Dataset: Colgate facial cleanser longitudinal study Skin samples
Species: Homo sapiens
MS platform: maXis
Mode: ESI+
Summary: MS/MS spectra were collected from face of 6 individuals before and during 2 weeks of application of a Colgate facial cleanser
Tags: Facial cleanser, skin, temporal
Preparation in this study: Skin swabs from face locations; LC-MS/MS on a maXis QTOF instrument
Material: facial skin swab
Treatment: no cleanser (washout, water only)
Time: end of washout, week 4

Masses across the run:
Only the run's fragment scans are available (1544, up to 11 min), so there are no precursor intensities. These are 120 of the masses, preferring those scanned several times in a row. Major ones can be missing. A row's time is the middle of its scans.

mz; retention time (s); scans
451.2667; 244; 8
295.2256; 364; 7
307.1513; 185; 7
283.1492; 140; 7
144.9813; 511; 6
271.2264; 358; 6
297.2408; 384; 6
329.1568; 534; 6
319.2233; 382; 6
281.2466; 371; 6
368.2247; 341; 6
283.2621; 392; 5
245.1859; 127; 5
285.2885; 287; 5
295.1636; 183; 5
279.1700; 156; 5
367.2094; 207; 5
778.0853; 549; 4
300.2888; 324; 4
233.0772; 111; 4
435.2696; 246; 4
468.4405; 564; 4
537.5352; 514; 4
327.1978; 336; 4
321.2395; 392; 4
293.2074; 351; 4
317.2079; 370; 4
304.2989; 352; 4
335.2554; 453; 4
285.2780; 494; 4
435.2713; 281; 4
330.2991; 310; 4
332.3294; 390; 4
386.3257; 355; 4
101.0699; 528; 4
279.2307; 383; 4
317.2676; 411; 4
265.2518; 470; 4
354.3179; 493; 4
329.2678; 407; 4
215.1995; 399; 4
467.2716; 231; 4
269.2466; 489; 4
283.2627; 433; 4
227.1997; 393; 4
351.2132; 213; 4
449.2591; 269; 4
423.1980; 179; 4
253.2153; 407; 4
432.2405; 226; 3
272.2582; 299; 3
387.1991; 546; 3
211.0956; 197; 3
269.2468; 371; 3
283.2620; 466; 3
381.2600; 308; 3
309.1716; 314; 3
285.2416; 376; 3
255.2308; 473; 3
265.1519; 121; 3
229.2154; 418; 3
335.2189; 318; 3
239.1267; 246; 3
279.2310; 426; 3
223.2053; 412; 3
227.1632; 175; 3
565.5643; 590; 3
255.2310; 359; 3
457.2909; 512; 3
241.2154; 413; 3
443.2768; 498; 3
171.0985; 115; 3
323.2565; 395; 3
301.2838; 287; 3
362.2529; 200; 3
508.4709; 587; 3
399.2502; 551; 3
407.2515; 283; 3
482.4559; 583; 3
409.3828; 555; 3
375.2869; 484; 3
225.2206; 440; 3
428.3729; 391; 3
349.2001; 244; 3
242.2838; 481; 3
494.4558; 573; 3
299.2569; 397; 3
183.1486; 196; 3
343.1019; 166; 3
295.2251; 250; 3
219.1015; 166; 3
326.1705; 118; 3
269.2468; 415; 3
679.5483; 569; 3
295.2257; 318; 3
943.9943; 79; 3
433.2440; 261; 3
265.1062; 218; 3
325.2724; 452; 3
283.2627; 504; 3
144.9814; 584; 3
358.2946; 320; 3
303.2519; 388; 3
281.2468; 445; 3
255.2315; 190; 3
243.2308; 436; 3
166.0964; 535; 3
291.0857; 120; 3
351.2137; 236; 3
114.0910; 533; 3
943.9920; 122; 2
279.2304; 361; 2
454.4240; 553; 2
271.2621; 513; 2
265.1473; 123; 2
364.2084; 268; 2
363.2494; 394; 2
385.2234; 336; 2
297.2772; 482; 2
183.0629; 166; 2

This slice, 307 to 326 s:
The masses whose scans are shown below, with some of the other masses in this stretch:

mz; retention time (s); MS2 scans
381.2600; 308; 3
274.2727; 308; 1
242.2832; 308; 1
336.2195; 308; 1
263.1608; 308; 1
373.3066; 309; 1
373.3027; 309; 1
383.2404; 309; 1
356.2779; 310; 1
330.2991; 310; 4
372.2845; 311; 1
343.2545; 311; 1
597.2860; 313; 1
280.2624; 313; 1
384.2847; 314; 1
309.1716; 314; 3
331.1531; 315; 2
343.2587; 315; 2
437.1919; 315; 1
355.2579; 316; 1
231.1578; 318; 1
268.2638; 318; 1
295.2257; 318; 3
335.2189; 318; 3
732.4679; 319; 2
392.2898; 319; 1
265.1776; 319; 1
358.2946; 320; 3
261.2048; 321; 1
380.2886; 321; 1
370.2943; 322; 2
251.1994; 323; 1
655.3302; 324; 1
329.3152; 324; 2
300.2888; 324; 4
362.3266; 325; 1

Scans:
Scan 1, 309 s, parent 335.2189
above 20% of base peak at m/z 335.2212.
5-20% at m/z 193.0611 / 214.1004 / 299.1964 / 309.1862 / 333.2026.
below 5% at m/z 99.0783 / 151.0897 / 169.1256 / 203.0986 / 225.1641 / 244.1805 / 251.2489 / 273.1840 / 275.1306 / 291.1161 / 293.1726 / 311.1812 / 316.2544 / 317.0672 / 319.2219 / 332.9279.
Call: Tentative composition C20H31O4+. This scan alone may not settle the call.

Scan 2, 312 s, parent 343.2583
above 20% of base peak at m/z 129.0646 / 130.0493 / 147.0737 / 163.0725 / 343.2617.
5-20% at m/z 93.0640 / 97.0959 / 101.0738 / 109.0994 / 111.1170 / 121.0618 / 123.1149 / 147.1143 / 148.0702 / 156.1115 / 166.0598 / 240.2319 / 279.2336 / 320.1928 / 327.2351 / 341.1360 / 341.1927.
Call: C18H35N2O4+; most likely C18H34N2O4 as [M+H]+. No structure assigned.

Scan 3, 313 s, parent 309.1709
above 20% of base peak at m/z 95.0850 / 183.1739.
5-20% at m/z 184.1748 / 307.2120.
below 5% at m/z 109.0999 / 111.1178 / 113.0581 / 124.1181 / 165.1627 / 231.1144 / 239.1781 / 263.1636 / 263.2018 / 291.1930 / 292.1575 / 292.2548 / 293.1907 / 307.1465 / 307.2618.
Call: Tentative composition C14H29O5S+. This scan alone may not settle the call. Confidence 0.72.
Candidates for C14H28O5S [M+H]+, with the chance of each: 2-dodecanoyloxyethanesulfonic acid, CCCCCCCCCCCC(=O)OCCS(=O)(=O)O 0.31; 1-hydroxyethylsulfonyl dodecanoate, CCCCCCCCCCCC(=O)OS(=O)(=O)C(C)O 0.03; none of these 0.66
Peaks: 183.1739 C12H23O+; 165.1627 C12H21+; 111.1178 C8H15+; 95.0850 C7H11+

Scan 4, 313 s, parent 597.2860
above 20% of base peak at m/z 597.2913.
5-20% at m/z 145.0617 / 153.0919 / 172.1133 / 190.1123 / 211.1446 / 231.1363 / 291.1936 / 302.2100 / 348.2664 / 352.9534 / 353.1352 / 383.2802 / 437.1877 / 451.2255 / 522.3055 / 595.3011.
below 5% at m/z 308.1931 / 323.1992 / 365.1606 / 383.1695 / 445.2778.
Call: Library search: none. Formula: undetermined. Neutral losses: C6H10O4 to 451.2255.

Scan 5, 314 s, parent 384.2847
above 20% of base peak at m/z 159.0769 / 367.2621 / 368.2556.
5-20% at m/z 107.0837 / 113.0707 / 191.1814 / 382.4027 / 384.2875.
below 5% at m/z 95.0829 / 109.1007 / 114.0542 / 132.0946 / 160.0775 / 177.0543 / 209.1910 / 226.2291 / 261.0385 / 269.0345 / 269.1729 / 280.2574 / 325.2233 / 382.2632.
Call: Tentative composition C20H38N3O4+. This scan alone may not settle the call.

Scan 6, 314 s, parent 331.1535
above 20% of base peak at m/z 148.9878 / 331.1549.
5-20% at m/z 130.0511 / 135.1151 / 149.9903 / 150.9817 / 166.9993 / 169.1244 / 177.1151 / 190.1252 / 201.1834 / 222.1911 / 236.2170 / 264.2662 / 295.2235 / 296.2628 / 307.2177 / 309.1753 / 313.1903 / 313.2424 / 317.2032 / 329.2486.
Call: [M+Na]+ of C14H28O5S; a weak lead is 2-dodecanoyloxyethanesulfonic acid, CCCCCCCCCCCC(=O)OCCS(=O)(=O)O or something close to it. This scan alone may not settle the call. Confidence 0.61.
Peaks: 331.1549 precursor; 201.1834 C12H25O2+; 166.9993 C4H7O5S+; 148.9878 C2H6NaO4S+

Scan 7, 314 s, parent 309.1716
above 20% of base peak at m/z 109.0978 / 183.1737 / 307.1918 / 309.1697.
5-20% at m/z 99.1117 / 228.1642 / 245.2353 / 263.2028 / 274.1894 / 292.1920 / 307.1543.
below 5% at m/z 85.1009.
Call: Appears at about the same time as scan 6, and together they fit one molecule, C14H28O5S, as [M+Na]+ there and [M+H]+ here. That would make the ion C14H29O5S+.

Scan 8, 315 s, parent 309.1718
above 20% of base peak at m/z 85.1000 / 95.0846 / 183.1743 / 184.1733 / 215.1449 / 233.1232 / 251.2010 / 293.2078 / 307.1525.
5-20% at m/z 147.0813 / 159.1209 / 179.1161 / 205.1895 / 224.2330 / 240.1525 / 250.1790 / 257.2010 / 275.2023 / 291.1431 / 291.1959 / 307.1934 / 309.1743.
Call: Appears at about the same time as scan 6, and the two masses fit one molecule, C14H28O5S, as [M+Na]+ there and [M+H]+ here. That would make the ion C14H29O5S+.
Candidates for C14H28O5S [M+H]+, with the chance of each: 2-dodecanoyloxyethanesulfonic acid, CCCCCCCCCCCC(=O)OCCS(=O)(=O)O 0.31; 1-hydroxyethylsulfonyl dodecanoate, CCCCCCCCCCCC(=O)OS(=O)(=O)C(C)O 0.03; none of these 0.66
Peaks: 309.1743 precursor; 215.1449 C12H23OS+ (C2H6O4 lost); 183.1743 C12H23O+; 159.1209 C9H19S+; 147.0813 C10H11O+; 95.0846 C7H11+; 85.1000 C6H13+

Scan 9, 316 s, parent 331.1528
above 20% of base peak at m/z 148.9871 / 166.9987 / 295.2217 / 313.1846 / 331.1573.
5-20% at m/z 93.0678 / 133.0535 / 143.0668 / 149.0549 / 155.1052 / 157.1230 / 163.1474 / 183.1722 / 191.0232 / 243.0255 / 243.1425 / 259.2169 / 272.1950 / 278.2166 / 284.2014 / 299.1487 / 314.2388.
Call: Tentative composition C14H28NaO5S+. This scan alone may not settle the call.

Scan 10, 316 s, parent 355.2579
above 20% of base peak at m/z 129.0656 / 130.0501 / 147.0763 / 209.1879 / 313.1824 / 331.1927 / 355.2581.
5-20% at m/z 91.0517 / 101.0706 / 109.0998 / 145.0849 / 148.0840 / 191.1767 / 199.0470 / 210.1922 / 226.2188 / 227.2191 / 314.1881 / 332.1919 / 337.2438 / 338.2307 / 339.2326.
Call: C19H35N2O4+; most likely C19H34N2O4 as [M+H]+. No structure assigned. Confidence 0.85. Likely class: Carboxylic acids and derivatives.
Peaks: 355.2581 precursor; 338.2307 C19H32NO4+ (NH3 lost); 209.1879 C14H25O+; 147.0763 C5H11N2O3+; 145.0849 C7H13O3+; 130.0501 C5H8NO3+; 129.0656 C5H9N2O2+; 109.0998 C8H13+; 101.0706 C4H9N2O+

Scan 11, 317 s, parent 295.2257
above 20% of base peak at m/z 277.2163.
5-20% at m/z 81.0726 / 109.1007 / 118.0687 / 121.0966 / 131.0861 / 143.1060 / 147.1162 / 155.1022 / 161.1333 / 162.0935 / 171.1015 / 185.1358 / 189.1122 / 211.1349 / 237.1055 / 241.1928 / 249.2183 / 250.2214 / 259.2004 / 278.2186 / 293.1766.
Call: C18H31O3+; most likely C18H30O3 as [M+H]+. No structure assigned. Confidence 0.84.
Peaks: 277.2163 C18H29O2+ (H2O lost); 241.1928 C18H25+ (3 H2O lost); 171.1015 C9H15O3+; 161.1333 C12H17+; 147.1162 C11H15+; 143.1060 C8H15O2+; 131.0861 C10H11+; 109.1007 C8H13+

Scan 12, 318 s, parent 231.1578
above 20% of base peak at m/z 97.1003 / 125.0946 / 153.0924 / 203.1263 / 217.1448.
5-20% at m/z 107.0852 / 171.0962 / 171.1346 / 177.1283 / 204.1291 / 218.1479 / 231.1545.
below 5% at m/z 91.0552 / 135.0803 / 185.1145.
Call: Tentatively 9-O-ethyl 1-O-methyl nonanedioate, CCOC(=O)CCCCCCCC(=O)OC (C12H22O4, [M+H]+). Confidence 0.63. Likely class: Fatty Acyls.
Candidates for C12H22O4 [M+H]+, with the chance of each: 9-O-ethyl 1-O-methyl nonanedioate, CCOC(=O)CCCCCCCC(=O)OC 0.63; none of these 0.37
Peaks: 217.1448 C11H21O4+ (CH2 lost); 203.1263 C10H19O4+ (C2H4 lost); 177.1283 C12H17O+ (3 H2O lost); 135.0803 C9H11O+; 125.0946 C8H13O+; 107.0852 C8H11+; 97.1003 C7H13+; 91.0552 C7H7+

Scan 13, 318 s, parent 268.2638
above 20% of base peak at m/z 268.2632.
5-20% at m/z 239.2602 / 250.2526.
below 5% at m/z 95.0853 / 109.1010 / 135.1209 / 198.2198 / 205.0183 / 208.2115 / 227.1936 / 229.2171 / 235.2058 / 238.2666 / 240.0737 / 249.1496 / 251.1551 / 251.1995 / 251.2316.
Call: C17H34NO+; most likely C17H33NO as [M+H]+. No structure assigned.

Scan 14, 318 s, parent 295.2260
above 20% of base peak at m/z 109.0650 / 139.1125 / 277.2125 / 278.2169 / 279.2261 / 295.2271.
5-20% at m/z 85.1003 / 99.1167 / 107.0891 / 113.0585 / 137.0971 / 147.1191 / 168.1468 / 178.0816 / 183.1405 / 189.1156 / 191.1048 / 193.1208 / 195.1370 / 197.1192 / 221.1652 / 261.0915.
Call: Tentative composition C18H31O3+.

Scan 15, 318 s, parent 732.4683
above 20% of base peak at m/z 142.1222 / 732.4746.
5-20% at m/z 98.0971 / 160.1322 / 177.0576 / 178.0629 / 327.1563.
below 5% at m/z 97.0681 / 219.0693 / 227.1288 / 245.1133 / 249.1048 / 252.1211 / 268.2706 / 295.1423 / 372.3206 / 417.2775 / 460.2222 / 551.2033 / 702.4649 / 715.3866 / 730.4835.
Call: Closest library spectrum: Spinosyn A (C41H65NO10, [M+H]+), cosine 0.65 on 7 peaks; too weak to name it. Formula: undetermined. Fragments with one fitting formula: 98.0971 C6H12N+.

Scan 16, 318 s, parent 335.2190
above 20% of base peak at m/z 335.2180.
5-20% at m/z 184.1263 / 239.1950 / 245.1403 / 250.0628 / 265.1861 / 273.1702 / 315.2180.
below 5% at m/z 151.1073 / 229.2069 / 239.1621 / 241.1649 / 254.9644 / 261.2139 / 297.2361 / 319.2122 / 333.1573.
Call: Tentative composition C18H32NaO4+. This scan alone may not settle the call.

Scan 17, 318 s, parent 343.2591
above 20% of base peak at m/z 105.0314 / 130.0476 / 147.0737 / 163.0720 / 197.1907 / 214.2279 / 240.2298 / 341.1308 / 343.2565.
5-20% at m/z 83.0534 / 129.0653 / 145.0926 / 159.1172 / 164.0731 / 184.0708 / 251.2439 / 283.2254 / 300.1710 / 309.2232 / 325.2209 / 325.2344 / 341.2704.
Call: Tentative composition C18H35N2O4+.

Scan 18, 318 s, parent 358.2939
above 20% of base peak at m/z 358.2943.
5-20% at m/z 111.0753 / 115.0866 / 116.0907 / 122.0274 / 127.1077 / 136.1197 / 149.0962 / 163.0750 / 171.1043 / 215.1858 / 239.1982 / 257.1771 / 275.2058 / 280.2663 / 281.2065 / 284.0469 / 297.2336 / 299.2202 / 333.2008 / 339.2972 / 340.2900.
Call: Tentative composition C20H40NO4+. This scan alone may not settle the call.

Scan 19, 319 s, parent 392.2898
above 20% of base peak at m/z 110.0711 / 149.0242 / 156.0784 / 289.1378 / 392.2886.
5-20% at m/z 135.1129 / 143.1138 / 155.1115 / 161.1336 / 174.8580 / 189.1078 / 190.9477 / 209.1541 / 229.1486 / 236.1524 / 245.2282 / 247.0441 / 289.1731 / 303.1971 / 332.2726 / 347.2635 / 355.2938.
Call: Tentative composition C22H38N3O3+. This scan alone may not settle the call.

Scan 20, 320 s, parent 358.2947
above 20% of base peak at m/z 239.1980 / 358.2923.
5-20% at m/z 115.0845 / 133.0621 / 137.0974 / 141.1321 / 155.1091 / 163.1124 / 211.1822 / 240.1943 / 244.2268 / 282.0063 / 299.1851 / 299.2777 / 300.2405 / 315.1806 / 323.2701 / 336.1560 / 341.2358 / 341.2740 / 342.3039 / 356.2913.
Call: Tentative composition C20H40NO4+. Some main peaks are unassigned, so the spectrum may be mixed.

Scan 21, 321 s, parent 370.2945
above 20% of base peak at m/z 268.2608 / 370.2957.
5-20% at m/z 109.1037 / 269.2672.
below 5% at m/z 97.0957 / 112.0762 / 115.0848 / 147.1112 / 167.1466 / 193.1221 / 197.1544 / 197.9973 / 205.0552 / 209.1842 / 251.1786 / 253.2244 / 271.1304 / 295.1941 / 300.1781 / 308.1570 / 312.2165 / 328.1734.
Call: Tentative composition C21H40NO4+. Confidence 0.84.
Peaks: 370.2957 precursor; 312.2165 C17H30NO4+ (C4H10 lost); 268.2608 C17H34NO+; 197.1544 C12H21O2+; 193.1221 C12H17O2+; 112.0762 C6H10NO+

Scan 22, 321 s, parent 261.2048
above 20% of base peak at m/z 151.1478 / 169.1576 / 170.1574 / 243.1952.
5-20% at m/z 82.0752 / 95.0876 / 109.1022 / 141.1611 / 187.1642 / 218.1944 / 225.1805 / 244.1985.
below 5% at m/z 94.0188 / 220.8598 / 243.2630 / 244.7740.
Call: Tentatively the lipid MG 11:0 (C14H28O4, [M+H]+). This scan alone may not settle the call. Confidence 0.77.
Peaks: 243.1952 C14H27O3+ (H2O lost); 169.1576 C11H21O+ (C3H8O3 lost); 151.1478 C11H19+; 109.1022 C8H13+

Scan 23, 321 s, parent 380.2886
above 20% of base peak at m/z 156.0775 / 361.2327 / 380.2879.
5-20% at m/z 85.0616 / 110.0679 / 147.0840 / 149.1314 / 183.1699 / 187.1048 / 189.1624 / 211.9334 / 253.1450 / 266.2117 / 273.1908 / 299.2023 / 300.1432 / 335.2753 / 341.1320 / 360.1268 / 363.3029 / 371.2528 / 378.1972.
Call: The ion is C21H38N3O3+. This scan alone may not settle the call.

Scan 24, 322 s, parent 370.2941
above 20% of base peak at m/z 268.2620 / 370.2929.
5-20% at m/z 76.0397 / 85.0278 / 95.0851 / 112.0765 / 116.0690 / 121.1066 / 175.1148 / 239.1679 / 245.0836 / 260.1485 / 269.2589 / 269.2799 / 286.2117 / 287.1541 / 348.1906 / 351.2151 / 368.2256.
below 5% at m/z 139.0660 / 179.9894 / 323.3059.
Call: Tentative composition C21H40NO4+. Confidence 0.84.
Peaks: 370.2929 precursor; 268.2620 C17H34NO+; 112.0765 C6H10NO+; 95.0851 C7H11+; 85.0278 C4H5O2+; 76.0397 C2H6NO2+

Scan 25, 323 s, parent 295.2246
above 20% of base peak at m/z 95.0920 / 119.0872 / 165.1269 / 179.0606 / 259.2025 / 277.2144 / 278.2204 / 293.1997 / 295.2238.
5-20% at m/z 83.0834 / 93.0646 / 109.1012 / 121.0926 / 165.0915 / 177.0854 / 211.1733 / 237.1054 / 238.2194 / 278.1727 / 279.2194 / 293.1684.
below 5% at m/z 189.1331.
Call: C18H31O3+; most likely C18H30O3 as [M+H]+. No structure assigned.

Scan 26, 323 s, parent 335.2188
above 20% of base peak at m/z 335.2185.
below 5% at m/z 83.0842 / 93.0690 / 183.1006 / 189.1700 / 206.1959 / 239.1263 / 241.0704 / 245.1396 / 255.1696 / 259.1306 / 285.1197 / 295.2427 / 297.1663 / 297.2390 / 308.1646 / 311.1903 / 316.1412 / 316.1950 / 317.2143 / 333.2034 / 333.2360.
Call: Tentative composition C20H31O4+. This scan alone may not settle the call.

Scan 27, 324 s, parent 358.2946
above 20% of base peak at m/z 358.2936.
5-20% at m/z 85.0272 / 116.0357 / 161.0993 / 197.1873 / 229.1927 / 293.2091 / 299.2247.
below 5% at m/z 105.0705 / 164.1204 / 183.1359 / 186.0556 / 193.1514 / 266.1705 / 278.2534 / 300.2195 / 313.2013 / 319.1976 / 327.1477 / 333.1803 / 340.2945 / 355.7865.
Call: Tentative composition C20H40NO4+.

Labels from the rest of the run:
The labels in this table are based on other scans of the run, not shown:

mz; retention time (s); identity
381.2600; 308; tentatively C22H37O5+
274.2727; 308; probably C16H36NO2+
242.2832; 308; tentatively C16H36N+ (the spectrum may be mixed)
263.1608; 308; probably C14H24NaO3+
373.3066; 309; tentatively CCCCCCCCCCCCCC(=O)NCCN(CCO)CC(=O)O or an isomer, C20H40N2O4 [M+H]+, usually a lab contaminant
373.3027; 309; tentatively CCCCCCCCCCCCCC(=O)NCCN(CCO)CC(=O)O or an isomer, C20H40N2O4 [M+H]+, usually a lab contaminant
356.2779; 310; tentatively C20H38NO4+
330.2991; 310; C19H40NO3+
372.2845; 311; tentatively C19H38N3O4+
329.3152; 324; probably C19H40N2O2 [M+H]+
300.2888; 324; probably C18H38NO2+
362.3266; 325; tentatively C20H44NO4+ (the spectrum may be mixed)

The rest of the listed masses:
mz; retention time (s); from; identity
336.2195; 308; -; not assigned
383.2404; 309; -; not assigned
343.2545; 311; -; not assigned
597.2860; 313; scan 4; not assigned
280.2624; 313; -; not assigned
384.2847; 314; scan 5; tentatively C20H38N3O4+
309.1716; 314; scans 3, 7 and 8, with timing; probably [M+H]+ of the molecule that gives 331.1531 (tentatively 2-dodecanoyloxyethanesulfonic acid or an isomer), usually a lab contaminant
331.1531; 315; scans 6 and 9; tentatively 2-dodecanoyloxyethanesulfonic acid or an isomer, C14H28O5S [M+Na]+, usually a lab contaminant
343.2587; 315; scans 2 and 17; probably C18H34N2O4 [M+H]+
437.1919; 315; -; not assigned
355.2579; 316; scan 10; probably C19H34N2O4 [M+H]+
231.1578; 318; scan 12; tentatively 9-O-ethyl 1-O-methyl nonanedioate, C12H22O4 [M+H]+
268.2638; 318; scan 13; probably C17H33NO [M+H]+
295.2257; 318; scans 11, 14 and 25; probably C18H30O3 [M+H]+
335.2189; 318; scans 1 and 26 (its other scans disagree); tentatively C20H31O4+
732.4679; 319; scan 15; not assigned
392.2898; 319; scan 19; tentatively C22H38N3O3+
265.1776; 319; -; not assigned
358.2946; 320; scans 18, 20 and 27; tentatively C20H40NO4+
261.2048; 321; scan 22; tentatively MG 11:0, C14H28O4 [M+H]+
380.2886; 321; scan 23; probably C21H38N3O3+
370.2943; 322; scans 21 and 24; tentatively C21H40NO4+
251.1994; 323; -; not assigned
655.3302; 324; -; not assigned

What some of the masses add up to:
- At 315 s, 2 masses probably come from one molecule, tentatively 2-dodecanoyloxyethanesulfonic acid or an isomer (C14H28O5S), usually a lab contaminant: 331.1531 [M+Na]+ and 309.1716 [M+H]+.